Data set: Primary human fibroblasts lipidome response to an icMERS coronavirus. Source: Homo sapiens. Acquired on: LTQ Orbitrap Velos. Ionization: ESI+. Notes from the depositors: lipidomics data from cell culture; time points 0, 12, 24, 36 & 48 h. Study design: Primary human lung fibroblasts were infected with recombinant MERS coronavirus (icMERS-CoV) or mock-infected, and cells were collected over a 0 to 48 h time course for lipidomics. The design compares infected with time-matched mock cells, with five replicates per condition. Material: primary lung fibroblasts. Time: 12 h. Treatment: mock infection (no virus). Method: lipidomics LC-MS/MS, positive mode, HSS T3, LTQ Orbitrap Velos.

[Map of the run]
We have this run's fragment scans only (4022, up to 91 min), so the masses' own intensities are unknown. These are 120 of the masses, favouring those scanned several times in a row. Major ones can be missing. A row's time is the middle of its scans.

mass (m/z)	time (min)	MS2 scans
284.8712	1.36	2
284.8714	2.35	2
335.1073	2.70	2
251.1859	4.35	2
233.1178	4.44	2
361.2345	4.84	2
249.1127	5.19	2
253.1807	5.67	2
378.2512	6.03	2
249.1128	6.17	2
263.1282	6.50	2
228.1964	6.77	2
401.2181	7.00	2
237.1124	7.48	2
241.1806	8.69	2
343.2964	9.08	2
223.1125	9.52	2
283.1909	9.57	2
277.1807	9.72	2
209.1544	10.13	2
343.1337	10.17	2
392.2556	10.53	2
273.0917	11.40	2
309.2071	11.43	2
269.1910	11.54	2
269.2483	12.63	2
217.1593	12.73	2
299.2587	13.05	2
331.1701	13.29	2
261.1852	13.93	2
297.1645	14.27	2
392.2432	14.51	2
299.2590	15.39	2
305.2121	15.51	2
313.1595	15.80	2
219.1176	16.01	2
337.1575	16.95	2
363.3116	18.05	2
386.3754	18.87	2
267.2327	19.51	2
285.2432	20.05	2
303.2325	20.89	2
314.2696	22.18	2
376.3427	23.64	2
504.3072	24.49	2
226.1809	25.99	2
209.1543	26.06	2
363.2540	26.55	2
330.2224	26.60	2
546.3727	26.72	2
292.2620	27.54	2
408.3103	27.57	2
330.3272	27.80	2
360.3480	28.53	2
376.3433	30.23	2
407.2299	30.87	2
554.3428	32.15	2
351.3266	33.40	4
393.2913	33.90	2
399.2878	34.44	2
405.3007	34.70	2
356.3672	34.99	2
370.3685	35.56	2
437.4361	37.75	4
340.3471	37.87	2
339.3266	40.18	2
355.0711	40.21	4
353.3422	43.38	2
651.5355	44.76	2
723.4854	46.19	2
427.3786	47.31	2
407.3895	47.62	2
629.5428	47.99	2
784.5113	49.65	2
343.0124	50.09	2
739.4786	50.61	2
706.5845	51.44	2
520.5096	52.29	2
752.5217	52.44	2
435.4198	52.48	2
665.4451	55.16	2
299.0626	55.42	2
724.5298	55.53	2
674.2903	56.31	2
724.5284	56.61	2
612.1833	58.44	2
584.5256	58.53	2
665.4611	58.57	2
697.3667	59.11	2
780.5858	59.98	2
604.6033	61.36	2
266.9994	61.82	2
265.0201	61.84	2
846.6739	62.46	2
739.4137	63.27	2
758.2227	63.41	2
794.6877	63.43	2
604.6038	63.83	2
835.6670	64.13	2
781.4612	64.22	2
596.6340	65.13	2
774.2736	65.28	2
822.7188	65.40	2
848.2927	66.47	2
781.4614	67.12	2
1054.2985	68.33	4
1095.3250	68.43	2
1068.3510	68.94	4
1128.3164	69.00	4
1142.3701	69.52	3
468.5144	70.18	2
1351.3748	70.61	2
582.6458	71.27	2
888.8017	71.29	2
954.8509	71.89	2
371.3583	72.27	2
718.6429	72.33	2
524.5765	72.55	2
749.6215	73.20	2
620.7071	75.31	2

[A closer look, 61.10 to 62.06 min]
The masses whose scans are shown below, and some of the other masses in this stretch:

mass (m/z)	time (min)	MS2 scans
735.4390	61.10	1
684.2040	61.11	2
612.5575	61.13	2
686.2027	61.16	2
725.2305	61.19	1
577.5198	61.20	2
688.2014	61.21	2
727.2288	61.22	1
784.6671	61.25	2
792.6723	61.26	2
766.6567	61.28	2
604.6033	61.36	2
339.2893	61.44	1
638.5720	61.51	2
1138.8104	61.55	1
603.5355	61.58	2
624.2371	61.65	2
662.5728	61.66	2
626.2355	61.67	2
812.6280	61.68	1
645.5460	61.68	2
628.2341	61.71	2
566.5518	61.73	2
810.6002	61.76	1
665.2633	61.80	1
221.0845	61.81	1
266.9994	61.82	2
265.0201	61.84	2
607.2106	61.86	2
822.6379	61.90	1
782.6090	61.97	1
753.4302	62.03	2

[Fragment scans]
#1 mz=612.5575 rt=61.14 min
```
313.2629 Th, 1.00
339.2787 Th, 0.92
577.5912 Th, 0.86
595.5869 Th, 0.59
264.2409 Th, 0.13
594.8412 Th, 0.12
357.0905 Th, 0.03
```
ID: Tentative composition C37H74NO5+.

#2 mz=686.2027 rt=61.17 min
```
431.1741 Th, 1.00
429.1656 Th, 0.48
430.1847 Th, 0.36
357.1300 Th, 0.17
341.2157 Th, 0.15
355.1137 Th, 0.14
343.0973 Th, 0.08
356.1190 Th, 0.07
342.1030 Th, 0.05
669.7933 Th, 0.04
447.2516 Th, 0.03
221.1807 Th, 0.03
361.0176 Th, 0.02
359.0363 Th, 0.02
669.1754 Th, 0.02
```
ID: Likely siloxane background ion. This scan alone may not settle the call.

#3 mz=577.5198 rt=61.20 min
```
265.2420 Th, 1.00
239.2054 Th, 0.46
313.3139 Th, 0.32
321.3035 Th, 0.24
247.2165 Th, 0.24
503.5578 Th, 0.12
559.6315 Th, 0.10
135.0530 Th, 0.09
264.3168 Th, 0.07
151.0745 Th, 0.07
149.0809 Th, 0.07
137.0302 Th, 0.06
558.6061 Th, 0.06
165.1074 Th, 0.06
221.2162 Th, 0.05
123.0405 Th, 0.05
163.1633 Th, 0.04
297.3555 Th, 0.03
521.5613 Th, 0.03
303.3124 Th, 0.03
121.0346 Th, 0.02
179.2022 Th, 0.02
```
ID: Ion formula C37H69O4+; adduct and structure open. This scan alone may not settle the call. Much of the strong signal is not assigned to this ion.

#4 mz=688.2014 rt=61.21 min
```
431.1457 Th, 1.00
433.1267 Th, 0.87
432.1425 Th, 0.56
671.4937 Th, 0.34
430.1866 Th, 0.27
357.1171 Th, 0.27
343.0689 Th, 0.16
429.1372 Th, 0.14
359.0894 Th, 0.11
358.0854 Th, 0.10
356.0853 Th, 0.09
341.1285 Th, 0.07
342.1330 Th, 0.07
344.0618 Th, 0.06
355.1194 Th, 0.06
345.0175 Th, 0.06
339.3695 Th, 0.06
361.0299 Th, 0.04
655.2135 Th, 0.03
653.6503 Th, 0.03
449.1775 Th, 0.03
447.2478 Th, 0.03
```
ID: Tentative formulas, best first: C29H39NO16P+ 0.15.

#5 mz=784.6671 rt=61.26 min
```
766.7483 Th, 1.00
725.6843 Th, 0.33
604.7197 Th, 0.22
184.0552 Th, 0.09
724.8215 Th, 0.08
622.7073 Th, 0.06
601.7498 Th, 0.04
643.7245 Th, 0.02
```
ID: Ion formula C46H90NO8+; adduct and structure open. This scan alone may not settle the call. Much of the strong signal is not assigned to this ion.

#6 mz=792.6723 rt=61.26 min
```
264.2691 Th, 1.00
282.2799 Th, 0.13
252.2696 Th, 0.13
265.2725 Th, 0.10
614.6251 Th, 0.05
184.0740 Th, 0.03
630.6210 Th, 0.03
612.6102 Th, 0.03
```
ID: Probably HexCer 42:2;O2, C48H91NO8, as [M+H-H2O]+.
Peak formulas, by exact mass:
- m/z 252.2696 C17H34N+
- m/z 264.2691 C18H34N+
- m/z 282.2799 C18H36NO+
- m/z 614.6251 C42H80NO+

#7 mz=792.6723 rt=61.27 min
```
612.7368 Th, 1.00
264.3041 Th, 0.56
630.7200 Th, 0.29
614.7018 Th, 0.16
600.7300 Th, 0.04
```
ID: Ion formula C48H90NO7+; adduct and structure open. This scan alone may not settle the call. Much of the strong signal is not assigned to this ion.

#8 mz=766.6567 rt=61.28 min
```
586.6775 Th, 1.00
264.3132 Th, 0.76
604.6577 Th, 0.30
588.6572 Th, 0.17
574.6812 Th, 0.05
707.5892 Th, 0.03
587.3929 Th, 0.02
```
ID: Ion formula C46H88NO7+; adduct and structure open. This scan alone may not settle the call. Much of the strong signal is not assigned to this ion.

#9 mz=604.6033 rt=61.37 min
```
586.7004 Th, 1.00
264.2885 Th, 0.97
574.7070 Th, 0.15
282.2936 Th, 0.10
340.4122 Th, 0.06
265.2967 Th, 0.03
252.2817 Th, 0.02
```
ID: Likely inorganic or metal-containing ion.

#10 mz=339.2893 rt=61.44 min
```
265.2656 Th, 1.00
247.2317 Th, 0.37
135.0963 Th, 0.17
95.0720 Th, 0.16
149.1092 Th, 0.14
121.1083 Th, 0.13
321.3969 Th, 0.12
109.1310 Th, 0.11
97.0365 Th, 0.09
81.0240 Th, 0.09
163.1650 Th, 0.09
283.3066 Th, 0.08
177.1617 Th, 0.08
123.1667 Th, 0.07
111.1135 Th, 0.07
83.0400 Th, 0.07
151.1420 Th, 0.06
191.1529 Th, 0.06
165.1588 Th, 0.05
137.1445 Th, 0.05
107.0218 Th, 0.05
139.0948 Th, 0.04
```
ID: Ion formula C21H39O3+; adduct and structure open. This scan alone may not settle the call. Much of the strong signal is not assigned to this ion.

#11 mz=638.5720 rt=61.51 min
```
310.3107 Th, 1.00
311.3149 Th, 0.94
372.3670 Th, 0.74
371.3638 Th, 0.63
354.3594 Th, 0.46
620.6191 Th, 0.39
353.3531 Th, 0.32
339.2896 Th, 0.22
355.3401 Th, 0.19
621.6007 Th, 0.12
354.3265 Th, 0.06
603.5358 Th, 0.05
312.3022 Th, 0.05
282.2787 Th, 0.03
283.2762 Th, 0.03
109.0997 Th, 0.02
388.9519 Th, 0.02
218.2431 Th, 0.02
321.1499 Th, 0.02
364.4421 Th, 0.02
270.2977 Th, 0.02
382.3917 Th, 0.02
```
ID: Tentative composition C39H76NO5+.

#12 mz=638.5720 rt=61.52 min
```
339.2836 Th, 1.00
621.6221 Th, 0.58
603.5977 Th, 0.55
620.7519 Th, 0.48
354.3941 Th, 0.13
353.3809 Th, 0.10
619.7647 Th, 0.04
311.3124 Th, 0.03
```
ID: Tentative composition C39H76NO5+. Much of the strong signal is not assigned to this ion.

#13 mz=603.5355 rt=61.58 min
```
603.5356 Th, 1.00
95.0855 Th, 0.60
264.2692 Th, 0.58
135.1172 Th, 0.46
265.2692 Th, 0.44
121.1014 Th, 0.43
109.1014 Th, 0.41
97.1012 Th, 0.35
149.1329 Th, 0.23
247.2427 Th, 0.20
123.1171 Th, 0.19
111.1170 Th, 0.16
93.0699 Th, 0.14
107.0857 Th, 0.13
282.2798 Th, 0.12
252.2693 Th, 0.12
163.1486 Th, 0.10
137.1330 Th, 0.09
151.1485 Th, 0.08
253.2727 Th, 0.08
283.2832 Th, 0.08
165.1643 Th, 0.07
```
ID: Tentative composition C39H71O4+. This scan alone may not settle the call.
Peak formulas, by exact mass:
- m/z 93.0699 C7H9+
- m/z 95.0855 C7H11+
- m/z 97.1012 C7H13+
- m/z 107.0857 C8H11+
- m/z 109.1014 C8H13+
- m/z 111.1170 C8H15+
- m/z 121.1014 C9H13+
- m/z 123.1171 C9H15+
- m/z 135.1172 C10H15+
- m/z 137.1330 C10H17+
- m/z 149.1329 C11H17+
- m/z 151.1485 C11H19+
- m/z 163.1486 C12H19+
- m/z 165.1643 C12H21+
- m/z 247.2427 C18H31+
- m/z 603.5356 C39H71O4+ (precursor)

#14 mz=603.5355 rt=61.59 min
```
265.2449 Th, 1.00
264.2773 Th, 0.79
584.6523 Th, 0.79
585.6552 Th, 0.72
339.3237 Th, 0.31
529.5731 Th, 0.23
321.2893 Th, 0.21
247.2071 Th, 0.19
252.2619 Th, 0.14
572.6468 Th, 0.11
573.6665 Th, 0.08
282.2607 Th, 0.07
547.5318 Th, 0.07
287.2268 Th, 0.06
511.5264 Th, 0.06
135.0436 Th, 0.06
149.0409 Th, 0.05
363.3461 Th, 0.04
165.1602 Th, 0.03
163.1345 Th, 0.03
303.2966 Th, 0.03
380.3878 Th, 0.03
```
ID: Tentative composition C39H71O4+. Much of the strong signal is not assigned to this ion.

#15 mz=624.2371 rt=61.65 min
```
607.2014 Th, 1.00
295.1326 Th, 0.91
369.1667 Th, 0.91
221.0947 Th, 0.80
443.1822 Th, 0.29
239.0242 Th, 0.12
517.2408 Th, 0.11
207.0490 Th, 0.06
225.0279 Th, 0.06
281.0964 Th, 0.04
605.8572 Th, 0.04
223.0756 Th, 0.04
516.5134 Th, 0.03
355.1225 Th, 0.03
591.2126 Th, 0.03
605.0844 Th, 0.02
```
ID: Likely siloxane background ion. This scan alone may not settle the call.

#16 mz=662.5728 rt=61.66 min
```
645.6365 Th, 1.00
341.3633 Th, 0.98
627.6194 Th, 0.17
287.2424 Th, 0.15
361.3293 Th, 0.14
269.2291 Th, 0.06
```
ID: Ion formula C41H76NO5+; adduct and structure open. This scan alone may not settle the call. Much of the strong signal is not assigned to this ion.

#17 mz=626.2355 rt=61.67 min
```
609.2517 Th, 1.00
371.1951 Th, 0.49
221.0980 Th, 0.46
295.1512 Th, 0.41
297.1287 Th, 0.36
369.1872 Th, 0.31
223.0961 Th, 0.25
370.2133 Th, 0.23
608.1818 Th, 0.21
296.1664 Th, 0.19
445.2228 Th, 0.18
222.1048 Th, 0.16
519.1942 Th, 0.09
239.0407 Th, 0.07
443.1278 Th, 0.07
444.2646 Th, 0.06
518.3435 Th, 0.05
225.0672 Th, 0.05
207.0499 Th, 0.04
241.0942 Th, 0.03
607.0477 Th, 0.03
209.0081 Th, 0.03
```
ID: Likely siloxane background ion. This scan alone may not settle the call.

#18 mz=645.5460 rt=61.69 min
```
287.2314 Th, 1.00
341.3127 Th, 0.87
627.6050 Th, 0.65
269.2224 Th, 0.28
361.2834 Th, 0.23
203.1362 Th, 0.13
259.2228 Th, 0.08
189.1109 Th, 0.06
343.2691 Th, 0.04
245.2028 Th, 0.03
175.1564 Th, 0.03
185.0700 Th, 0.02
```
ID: Ion formula C41H73O5+; adduct and structure open. Much of the strong signal is not assigned to this ion.

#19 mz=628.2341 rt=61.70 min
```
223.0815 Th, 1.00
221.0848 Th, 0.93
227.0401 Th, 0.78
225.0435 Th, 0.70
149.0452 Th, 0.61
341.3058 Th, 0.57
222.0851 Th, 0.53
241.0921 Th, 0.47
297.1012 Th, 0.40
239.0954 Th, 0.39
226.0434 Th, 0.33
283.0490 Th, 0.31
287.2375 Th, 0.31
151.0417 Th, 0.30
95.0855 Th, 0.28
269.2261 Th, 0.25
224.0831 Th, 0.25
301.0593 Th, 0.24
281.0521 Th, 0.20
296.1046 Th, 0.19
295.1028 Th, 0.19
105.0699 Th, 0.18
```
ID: By mass alone: 105.0699 C8H9+, 95.0855 C7H11+.

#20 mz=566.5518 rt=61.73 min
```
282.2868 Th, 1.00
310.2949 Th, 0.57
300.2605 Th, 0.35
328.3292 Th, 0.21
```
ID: Ion formula C36H72NO3+; adduct and structure open. This scan alone may not settle the call. Much of the strong signal is not assigned to this ion.

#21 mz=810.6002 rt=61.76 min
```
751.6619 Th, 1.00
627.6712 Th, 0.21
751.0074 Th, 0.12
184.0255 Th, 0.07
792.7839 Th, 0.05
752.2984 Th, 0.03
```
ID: Tentative composition C46H85NO8P+. Much of the strong signal is not assigned to this ion.

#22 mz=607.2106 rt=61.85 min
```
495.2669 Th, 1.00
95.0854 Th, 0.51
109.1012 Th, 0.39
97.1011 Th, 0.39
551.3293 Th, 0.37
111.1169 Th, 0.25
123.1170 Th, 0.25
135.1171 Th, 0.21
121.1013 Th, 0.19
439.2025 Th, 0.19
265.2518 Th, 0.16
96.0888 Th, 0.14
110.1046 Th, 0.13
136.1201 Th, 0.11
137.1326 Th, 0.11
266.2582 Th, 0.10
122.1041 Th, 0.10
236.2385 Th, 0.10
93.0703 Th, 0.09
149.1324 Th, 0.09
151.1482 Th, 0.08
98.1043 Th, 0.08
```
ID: By mass alone: 151.1482 C11H19+, 149.1324 C11H17+, 137.1326 C10H17+, 135.1171 C10H15+, 123.1170 C9H15+, 121.1013 C9H13+, 111.1169 C8H15+, 109.1012 C8H13+, 97.1011 C7H13+, 95.0854 C7H11+, 93.0703 C7H9+.

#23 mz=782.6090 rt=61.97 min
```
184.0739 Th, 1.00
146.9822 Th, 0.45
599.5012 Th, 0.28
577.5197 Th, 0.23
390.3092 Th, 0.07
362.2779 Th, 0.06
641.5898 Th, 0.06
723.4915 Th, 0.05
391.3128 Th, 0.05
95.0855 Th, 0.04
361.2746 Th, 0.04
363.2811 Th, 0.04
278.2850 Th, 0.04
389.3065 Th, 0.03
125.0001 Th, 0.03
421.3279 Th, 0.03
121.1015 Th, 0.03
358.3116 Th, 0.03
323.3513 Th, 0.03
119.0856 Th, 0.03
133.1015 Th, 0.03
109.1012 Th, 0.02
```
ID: Tentative composition C45H85NO7P+. Class: Glycerophospholipids. This scan alone may not settle the call.
Peak formulas, by exact mass:
- m/z 95.0855 C7H11+
- m/z 184.0739 C5H15NO4P+
- m/z 361.2746 C23H37O3+
- m/z 577.5197 C37H69O4+
- m/z 641.5898 C43H77O3+

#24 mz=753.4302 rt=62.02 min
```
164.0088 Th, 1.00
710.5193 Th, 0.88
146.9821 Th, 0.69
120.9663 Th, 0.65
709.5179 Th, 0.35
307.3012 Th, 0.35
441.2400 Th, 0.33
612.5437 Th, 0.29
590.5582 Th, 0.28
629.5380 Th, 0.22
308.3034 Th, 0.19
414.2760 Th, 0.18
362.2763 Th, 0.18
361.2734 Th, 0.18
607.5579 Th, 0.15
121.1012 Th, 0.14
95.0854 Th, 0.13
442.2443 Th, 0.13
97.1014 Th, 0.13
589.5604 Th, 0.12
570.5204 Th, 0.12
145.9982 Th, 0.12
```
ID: By mass alone: 121.1012 C9H13+, 97.1014 C7H13+, 95.0854 C7H11+.

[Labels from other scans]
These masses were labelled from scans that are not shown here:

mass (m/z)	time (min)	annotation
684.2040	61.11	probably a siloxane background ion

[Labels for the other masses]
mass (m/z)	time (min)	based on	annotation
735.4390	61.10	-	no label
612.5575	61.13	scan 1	tentatively C37H74NO5+
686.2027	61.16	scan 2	probably a siloxane background ion
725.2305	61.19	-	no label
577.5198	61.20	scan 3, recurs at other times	probably C37H69O4+ (the spectrum may be mixed) (perhaps background, or a peak's tail)
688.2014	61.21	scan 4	no label
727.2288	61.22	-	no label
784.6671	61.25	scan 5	probably C46H90NO8+ (the spectrum may be mixed)
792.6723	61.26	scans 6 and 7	likely HexCer 42:2;O2, C48H91NO8 [M+H-H2O]+
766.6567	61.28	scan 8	probably C46H88NO7+ (the spectrum may be mixed)
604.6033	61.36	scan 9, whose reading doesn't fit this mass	no label
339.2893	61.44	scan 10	probably C21H39O3+ (the spectrum may be mixed)
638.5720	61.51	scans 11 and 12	tentatively C39H76NO5+
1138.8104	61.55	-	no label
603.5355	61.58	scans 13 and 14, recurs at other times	tentatively C39H71O4+ (perhaps background, or a peak's tail)
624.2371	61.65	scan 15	probably a siloxane background ion
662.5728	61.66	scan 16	probably C41H76NO5+ (the spectrum may be mixed)
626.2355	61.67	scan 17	probably a siloxane background ion
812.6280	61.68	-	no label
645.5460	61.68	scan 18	probably C41H73O5+ (the spectrum may be mixed)
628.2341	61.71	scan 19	no label
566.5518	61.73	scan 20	probably C36H72NO3+ (the spectrum may be mixed)
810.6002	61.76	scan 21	tentatively C46H85NO8P+ (the spectrum may be mixed)
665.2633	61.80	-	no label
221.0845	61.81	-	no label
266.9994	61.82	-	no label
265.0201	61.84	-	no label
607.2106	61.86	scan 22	no label
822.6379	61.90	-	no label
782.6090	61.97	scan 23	tentatively C45H85NO7P+
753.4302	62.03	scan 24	no label